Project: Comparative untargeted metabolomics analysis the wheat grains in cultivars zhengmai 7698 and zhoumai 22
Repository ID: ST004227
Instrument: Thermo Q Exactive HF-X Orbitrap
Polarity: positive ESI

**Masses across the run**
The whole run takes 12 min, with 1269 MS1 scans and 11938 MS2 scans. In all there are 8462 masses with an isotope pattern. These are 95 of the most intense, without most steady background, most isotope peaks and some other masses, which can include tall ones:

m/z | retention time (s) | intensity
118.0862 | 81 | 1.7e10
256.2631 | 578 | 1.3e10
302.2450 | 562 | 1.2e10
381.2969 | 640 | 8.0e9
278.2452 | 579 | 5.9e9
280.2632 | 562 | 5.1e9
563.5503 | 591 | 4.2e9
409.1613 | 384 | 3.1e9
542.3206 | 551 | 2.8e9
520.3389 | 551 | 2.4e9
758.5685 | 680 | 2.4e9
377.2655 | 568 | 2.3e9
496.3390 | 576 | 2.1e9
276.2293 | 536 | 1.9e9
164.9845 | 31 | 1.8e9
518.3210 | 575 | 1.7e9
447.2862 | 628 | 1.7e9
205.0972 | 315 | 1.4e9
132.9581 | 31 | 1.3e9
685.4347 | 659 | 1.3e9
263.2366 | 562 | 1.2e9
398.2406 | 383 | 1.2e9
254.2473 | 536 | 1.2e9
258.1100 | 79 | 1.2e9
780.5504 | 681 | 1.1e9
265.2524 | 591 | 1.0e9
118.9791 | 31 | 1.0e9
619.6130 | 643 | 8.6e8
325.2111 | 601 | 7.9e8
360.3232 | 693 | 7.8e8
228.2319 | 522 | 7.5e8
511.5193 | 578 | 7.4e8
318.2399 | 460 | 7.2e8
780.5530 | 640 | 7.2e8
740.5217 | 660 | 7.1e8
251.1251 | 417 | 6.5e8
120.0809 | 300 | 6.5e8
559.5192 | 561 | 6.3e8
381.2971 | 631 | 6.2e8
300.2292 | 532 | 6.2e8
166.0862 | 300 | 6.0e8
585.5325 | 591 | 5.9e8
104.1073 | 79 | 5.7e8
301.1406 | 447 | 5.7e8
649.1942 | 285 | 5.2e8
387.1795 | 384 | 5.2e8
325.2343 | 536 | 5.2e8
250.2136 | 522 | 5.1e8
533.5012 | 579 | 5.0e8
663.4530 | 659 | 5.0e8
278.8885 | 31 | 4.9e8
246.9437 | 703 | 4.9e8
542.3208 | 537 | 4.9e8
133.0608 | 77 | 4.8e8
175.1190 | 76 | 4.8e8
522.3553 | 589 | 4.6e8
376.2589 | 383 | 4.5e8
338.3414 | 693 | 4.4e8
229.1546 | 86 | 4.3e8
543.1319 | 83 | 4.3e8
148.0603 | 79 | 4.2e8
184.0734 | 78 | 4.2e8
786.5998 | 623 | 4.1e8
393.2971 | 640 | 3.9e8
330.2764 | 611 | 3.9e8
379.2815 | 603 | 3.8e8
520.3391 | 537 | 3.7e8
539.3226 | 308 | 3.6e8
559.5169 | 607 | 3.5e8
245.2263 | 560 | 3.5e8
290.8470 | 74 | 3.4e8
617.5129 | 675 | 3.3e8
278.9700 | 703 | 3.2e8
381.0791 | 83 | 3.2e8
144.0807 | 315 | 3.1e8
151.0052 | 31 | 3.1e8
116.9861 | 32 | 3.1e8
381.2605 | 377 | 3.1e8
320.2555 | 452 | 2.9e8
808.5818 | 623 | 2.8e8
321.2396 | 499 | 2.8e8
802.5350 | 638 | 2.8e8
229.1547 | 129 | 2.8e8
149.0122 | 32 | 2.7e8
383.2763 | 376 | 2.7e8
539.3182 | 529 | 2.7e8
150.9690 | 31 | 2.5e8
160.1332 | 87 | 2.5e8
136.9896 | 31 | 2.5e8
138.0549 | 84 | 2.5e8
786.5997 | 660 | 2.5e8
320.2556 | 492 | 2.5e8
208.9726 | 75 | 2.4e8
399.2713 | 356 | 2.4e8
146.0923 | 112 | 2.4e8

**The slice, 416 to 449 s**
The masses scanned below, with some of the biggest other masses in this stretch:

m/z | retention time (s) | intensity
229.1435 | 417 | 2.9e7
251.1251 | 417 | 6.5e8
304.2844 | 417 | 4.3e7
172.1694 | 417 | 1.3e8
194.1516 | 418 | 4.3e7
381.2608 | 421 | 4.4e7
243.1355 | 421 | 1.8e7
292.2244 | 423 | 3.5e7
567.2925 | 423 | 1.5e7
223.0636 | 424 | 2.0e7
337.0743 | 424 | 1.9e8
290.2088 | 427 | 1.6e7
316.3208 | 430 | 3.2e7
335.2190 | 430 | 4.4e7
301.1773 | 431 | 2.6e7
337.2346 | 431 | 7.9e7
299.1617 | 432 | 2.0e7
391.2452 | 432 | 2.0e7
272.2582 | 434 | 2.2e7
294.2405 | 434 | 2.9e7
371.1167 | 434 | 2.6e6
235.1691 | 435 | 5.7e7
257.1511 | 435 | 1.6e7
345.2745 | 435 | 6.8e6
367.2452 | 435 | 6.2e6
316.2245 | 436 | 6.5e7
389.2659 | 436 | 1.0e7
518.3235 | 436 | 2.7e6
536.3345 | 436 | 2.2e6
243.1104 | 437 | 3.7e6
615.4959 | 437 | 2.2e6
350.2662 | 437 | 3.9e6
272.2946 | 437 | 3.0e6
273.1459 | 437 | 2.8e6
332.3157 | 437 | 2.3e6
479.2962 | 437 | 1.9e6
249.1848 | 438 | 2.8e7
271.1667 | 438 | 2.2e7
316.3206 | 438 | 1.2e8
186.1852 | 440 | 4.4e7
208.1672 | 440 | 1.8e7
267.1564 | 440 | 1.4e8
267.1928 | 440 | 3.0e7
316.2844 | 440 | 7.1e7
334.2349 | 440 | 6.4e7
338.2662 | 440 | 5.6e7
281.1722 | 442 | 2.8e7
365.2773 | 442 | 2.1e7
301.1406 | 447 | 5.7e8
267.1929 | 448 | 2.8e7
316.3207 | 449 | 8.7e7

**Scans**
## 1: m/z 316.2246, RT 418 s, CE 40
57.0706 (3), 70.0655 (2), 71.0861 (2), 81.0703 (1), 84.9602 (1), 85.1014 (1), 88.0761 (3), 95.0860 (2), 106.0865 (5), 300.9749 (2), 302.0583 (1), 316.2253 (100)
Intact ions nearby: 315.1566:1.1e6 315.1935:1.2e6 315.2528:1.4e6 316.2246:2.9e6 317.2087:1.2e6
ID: Ranked ion formulas (unconfirmed): C18H31NNaO2+ 0.24. By mass alone: 106.0865 C4H12NO2+, 95.0860 C7H11+, 88.0761 C4H10NO+, 85.1014 C6H13+, 81.0703 C6H9+, 71.0861 C5H11+, 70.0655 C4H8N+, 57.0706 C4H9+. Possible markers: 70.0655 (proline immonium).

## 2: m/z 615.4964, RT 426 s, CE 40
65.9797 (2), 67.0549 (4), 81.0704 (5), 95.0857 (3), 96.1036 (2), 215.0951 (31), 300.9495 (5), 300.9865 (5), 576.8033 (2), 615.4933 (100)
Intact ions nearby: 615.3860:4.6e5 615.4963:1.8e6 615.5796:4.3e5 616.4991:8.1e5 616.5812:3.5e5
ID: By mass alone: 95.0857 C7H11+, 81.0704 C6H9+, 67.0549 C5H7+.

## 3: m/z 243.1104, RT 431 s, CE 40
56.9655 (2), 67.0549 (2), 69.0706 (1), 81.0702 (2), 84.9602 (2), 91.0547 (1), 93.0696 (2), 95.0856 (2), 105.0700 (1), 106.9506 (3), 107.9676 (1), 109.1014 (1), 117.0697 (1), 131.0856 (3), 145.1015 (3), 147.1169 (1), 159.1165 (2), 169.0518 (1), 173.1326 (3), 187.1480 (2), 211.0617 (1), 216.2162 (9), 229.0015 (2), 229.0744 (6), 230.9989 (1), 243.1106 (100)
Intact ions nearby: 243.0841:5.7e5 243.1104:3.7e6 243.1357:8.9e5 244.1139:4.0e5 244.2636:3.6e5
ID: By mass alone: 147.1169 C11H15+, 145.1015 C11H13+, 131.0856 C10H11+, 117.0697 C9H9+, 109.1014 C8H13+, 105.0700 C8H9+, 95.0856 C7H11+, 93.0696 C7H9+, 91.0547 C7H7+, 81.0702 C6H9+, 69.0706 C5H9+, 67.0549 C5H7+.

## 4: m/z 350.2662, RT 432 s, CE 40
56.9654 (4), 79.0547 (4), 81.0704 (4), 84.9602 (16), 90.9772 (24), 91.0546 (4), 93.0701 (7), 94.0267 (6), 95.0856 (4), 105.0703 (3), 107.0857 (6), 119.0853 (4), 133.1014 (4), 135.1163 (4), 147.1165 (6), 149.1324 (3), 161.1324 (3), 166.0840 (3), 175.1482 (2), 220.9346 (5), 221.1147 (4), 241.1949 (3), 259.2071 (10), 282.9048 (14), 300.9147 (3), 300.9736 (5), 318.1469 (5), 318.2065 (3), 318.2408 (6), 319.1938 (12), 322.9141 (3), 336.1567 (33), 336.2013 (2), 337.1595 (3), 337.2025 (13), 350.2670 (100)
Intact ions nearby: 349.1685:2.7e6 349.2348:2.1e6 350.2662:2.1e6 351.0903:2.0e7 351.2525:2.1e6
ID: Tentative composition C19H37NNaO3+. This ion alone may not settle the call. The spectrum may be mixed.

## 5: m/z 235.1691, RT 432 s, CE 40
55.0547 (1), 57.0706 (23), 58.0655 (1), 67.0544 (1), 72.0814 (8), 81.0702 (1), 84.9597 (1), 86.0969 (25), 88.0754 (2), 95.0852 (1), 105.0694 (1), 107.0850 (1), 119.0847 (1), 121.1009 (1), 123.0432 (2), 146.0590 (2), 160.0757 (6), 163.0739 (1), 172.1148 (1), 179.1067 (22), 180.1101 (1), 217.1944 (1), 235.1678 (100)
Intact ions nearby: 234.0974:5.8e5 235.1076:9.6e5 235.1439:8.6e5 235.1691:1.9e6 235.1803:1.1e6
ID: Neutral losses: C4H8 to 179.1067. By mass alone: 86.0969 C5H12N+, 72.0814 C4H10N+, 58.0655 C3H8N+, 57.0706 C4H9+. Possible markers: 86.0969 (leucine or isoleucine immonium). The spectrum may be mixed.

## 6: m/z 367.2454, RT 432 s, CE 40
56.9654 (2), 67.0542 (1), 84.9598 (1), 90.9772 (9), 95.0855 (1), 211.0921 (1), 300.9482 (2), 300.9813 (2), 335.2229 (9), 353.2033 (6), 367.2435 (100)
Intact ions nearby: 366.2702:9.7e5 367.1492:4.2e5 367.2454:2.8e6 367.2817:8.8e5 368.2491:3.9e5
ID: By mass alone: 95.0855 C7H11+, 67.0542 C5H7+.

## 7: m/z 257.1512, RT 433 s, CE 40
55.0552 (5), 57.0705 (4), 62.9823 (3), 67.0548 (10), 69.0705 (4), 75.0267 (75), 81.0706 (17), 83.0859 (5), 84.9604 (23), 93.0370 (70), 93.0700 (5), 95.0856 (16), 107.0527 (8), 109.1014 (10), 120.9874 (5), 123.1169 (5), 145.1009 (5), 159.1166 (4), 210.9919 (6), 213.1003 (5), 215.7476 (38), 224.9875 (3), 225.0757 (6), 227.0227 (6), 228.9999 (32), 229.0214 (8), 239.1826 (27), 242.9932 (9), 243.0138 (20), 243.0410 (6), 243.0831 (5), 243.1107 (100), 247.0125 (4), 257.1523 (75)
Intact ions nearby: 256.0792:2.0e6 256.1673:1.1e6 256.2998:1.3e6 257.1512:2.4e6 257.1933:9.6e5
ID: Composition C15H22NaO2+; not identified further. This ion alone may not settle the call. The spectrum may be mixed.

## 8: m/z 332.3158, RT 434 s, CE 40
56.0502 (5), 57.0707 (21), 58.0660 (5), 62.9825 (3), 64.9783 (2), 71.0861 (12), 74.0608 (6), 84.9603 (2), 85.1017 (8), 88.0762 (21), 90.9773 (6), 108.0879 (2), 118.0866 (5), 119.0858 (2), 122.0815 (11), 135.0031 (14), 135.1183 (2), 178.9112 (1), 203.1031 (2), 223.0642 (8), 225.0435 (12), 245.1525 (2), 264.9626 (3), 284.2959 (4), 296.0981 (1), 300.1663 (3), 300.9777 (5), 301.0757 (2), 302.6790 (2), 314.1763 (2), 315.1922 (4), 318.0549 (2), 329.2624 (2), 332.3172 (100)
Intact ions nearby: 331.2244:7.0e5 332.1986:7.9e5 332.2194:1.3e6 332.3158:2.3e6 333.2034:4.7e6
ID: Tentative composition C19H42NO3+. The spectrum may be mixed.
Fragment ions:
- 56.0502 C3H6N+
- 57.0707 C4H9+
- 58.0660 C3H8N+
- 71.0861 C5H11+
- 74.0608 C3H8NO+
- 85.1017 C6H13+
- 88.0762 C4H10NO+
- 118.0866 C5H12NO2+
- 119.0858 C9H11+
- 122.0815 C4H12NO3+
- 284.2959 C18H38NO+ loss of CH4O2
- 332.3172 C19H42NO3+ precursor

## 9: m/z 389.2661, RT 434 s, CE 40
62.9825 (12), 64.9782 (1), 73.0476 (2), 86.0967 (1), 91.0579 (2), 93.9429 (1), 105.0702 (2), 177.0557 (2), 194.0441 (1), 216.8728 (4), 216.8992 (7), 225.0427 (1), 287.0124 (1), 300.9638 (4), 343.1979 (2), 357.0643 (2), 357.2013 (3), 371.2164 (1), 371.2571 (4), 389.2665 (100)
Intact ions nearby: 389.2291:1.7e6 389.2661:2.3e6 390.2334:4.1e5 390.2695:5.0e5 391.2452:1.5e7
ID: Neutral losses: H2O to 371.2571. By mass alone: 105.0702 C8H9+, 86.0967 C5H12N+.

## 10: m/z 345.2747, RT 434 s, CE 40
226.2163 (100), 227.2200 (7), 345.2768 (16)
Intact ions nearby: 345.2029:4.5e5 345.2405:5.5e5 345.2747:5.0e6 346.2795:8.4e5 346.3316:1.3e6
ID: Ion C18H37N2O4+, likely [M+H]+ of C18H36N2O4; structure open.
Fragment ions:
- 226.2163 C14H28NO+
- 345.2768 C18H37N2O4+ precursor
Structure candidates for C18H36N2O4 [M+H]+, most likely first:
- 0.48 CCCCCCCCCCCC(=O)NCCN(CCO)CC(=O)O
- 0.52 something else

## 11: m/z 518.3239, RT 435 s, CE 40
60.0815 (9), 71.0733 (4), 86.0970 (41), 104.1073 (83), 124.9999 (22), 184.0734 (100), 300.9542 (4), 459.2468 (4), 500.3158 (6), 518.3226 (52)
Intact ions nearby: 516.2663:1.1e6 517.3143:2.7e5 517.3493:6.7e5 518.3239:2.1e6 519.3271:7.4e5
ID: Composition C26H49NO7P+; not identified further.
Fragment ions:
- 60.0815 C3H10N+
- 86.0970 C5H12N+
- 104.1073 C5H14NO+
- 124.9999 C2H6O4P+
- 184.0734 C5H15NO4P+
- 500.3158 C26H47NO6P+ loss of H2O
- 518.3226 C26H49NO7P+ precursor

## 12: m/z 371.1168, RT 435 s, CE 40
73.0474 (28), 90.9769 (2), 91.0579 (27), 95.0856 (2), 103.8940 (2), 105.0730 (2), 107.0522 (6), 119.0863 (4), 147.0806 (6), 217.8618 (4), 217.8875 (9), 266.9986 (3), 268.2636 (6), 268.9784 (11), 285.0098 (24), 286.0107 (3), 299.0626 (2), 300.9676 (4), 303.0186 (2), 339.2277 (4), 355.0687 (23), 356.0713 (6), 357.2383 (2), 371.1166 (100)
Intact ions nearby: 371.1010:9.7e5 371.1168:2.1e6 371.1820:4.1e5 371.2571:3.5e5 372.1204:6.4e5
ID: Likely siloxane background ion.

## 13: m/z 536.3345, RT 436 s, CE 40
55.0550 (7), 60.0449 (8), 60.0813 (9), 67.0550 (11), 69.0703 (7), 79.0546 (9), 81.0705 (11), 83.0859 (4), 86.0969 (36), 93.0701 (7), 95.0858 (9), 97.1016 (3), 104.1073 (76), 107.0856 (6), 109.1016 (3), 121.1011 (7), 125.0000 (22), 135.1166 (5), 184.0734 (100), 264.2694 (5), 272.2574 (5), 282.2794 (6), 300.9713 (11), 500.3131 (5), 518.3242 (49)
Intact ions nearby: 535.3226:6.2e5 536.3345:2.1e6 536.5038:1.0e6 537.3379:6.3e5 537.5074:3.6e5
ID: Tentatively the lipid LPC 18:2;O (C26H50NO8P, [M+H]+).
Fragment ions:
- 55.0550 C4H7+
- 60.0449 C2H6NO+
- 60.0813 C3H10N+
- 67.0550 C5H7+
- 69.0703 C5H9+
- 79.0546 C6H7+
- 81.0705 C6H9+
- 86.0969 C5H12N+
- 93.0701 C7H9+
- 95.0858 C7H11+
- 104.1073 C5H14NO+
- 107.0856 C8H11+
- 121.1011 C9H13+
- 125.0000 C2H6O4P+
- 135.1166 C10H15+
- 184.0734 C5H15NO4P+
- 264.2694 C18H34N+
- 282.2794 C18H36NO+
- 500.3131 C26H47NO6P+ loss of 2 H2O
- 518.3242 C26H49NO7P+ loss of H2O

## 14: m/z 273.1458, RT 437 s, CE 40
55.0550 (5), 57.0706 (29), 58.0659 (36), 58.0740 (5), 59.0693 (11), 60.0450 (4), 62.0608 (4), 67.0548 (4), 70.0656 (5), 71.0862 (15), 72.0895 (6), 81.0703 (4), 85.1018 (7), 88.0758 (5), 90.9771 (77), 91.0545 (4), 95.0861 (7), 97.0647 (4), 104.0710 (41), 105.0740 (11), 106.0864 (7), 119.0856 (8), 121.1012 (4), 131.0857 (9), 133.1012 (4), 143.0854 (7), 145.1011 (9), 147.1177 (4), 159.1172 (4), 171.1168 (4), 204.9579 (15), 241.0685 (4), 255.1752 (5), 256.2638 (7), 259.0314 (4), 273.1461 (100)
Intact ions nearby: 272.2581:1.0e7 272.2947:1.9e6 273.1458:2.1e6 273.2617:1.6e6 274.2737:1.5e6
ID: By mass alone: 145.1011 C11H13+, 133.1012 C10H13+, 131.0857 C10H11+, 121.1012 C9H13+, 119.0856 C9H11+, 106.0864 C4H12NO2+, 104.0710 C4H10NO2+, 95.0861 C7H11+, 91.0545 C7H7+, 88.0758 C4H10NO+, 85.1018 C6H13+, 81.0703 C6H9+, 71.0862 C5H11+, 70.0656 C4H8N+, 67.0548 C5H7+, 62.0608 C2H8NO+, 58.0659 C3H8N+, 57.0706 C4H9+, 55.0550 C4H7+. The spectrum may be mixed.

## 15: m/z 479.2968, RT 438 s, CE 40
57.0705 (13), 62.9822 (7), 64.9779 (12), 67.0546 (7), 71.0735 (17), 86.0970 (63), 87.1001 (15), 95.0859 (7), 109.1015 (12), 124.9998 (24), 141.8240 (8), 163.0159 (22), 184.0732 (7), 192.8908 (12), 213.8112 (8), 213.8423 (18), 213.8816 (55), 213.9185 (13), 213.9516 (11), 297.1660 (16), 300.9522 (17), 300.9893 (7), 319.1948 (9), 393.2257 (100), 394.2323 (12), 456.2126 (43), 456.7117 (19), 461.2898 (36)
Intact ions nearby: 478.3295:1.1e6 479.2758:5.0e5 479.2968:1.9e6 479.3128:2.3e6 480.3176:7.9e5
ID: By mass alone: 109.1015 C8H13+, 95.0859 C7H11+, 86.0970 C5H12N+, 67.0546 C5H7+, 57.0705 C4H9+. The spectrum may be mixed.

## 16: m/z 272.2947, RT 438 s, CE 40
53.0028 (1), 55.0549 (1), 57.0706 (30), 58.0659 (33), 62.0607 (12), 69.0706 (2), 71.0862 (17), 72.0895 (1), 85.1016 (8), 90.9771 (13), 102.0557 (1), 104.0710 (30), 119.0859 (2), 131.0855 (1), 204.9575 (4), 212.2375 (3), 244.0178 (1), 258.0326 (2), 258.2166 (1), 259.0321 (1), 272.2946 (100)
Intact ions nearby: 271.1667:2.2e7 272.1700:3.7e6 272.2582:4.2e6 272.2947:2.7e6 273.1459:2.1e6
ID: Tentative composition C17H38NO+. The spectrum may be mixed.
Fragment ions:
- 57.0706 C4H9+
- 58.0659 C3H8N+
- 62.0607 C2H8NO+
- 69.0706 C5H9+
- 71.0862 C5H11+
- 85.1016 C6H13+
- 212.2375 C14H30N+ loss of C3H8O
- 272.2946 C17H38NO+ precursor

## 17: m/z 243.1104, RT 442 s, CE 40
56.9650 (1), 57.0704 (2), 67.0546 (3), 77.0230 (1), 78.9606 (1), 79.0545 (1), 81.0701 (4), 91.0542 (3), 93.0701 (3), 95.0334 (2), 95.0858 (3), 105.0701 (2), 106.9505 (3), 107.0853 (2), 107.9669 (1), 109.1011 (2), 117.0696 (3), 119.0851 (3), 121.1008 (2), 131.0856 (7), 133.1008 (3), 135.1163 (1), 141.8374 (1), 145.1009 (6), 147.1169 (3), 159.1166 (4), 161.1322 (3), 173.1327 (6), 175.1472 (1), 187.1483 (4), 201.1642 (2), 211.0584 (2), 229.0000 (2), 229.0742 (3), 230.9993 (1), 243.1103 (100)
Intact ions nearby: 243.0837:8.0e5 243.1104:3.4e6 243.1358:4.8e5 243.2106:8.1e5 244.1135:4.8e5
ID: [M+Na]+ of C12H16N2O2; best candidate, uncertain: O=c1cccc2n1CC1CC2CN(CO)C1. This ion alone may not settle the call.
Fragment ions:
- 57.0704 C4H9+
- 67.0546 C5H7+
- 79.0545 C6H7+
- 81.0701 C6H9+
- 91.0542 C7H7+
- 93.0701 C7H9+
- 95.0858 C7H11+
- 105.0701 C8H9+
- 107.0853 C8H11+
- 109.1011 C8H13+
- 117.0696 C9H9+
- 119.0851 C9H11+
- 121.1008 C9H13+
- 131.0856 C10H11+
- 133.1008 C10H13+
- 135.1163 C10H15+
- 145.1009 C11H13+ loss of CH3N2NaO2
- 147.1169 C11H15+ loss of CHN2NaO2
- 159.1166 C12H15+ loss of HN2NaO2
- 243.1103 C12H16N2NaO2+ precursor

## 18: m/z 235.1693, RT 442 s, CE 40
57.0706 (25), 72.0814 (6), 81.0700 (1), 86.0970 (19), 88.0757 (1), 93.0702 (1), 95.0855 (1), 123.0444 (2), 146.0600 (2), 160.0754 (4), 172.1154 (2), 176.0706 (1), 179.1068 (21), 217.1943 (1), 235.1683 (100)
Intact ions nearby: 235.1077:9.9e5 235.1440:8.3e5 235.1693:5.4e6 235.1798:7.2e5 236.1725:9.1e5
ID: Neutral losses: C4H8 to 179.1068. By mass alone: 123.0444 C7H7O2+, 86.0970 C5H12N+, 72.0814 C4H10N+, 57.0706 C4H9+. Possible markers: 86.0970 (leucine or isoleucine immonium).

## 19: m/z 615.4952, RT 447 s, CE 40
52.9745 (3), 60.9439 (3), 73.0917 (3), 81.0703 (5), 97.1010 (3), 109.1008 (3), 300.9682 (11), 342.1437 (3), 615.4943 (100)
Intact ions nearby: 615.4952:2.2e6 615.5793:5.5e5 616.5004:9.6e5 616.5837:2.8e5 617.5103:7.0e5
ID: By mass alone: 109.1008 C8H13+, 97.1010 C7H13+, 81.0703 C6H9+.

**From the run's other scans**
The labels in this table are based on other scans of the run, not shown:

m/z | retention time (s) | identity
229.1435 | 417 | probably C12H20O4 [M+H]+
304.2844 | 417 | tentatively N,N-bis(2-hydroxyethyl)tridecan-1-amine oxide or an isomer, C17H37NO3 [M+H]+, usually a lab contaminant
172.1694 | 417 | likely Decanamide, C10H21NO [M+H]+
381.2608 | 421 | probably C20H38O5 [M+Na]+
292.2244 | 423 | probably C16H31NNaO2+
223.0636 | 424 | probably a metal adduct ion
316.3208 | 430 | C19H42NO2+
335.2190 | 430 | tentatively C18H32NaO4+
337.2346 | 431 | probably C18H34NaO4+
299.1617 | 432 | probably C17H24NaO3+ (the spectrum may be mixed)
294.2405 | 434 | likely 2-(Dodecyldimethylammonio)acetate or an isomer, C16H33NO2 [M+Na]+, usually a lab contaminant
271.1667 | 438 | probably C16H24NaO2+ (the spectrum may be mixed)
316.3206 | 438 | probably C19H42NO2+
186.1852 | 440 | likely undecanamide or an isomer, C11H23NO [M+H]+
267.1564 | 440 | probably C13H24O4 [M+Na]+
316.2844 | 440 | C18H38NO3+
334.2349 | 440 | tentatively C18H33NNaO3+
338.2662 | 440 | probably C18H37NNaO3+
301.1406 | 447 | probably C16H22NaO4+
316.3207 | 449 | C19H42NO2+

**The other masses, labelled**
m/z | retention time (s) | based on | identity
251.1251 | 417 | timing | probably [M+Na]+ of the molecule that gives 229.1435 (C12H20O4)
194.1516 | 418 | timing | probably [M+Na]+ of the molecule that gives 172.1694 (likely Decanamide)
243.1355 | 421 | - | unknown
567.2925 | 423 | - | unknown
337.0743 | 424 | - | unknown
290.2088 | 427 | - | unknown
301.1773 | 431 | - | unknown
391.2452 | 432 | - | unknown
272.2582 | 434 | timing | probably [M+H]+ of the molecule that gives 294.2405 (likely 2-(Dodecyldimethylammonio)acetate or an isomer), usually a lab contaminant
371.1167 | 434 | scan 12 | probably a siloxane background ion
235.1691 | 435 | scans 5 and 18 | unknown
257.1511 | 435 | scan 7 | probably C15H22NaO2+ (the spectrum may be mixed)
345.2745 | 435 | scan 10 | probably C18H36N2O4 [M+H]+
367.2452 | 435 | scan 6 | unknown
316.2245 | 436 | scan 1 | unknown
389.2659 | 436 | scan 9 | unknown
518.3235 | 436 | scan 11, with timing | probably [M+H-H2O]+ of the molecule that gives 536.3345 (tentatively LPC 18:2;O)
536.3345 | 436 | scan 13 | tentatively LPC 18:2;O, C26H50NO8P [M+H]+
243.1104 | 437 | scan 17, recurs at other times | tentatively O=c1cccc2n1CC1CC2CN(CO)C1, C12H16N2O2 [M+Na]+ (perhaps background, or a peak's tail)
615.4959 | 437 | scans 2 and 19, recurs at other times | unknown (perhaps background, or a peak's tail)
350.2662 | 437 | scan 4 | tentatively C19H37NNaO3+ (the spectrum may be mixed)
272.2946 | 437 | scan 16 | tentatively C17H38NO+ (the spectrum may be mixed)
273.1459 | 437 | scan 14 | unknown
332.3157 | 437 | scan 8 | tentatively C19H42NO3+ (the spectrum may be mixed)
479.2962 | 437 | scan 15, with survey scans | probably an isotope peak of 477.2975
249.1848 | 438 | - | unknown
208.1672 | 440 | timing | probably [M+Na]+ of the molecule that gives 186.1852 (likely undecanamide or an isomer)
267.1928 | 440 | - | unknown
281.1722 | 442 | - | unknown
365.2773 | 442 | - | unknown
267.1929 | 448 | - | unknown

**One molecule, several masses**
- At 417 s, 2 masses probably come from one molecule, C12H20O4: 229.1435 [M+H]+ and 251.1251 [M+Na]+.
- At 417 s, 2 masses probably come from one molecule, likely Decanamide (C10H21NO): 172.1694 [M+H]+ and 194.1516 [M+Na]+.
- At 434 s, 2 masses probably come from one molecule, likely 2-(Dodecyldimethylammonio)acetate or an isomer (C16H33NO2), usually a lab contaminant: 294.2405 [M+Na]+ and 272.2582 [M+H]+.
- At 436 s, 2 masses probably come from one molecule, tentatively LPC 18:2;O (C26H50NO8P): 536.3345 [M+H]+ and 518.3235 [M+H-H2O]+.
- At 440 s, 2 masses probably come from one molecule, likely undecanamide or an isomer (C11H23NO): 186.1852 [M+H]+ and 208.1672 [M+Na]+.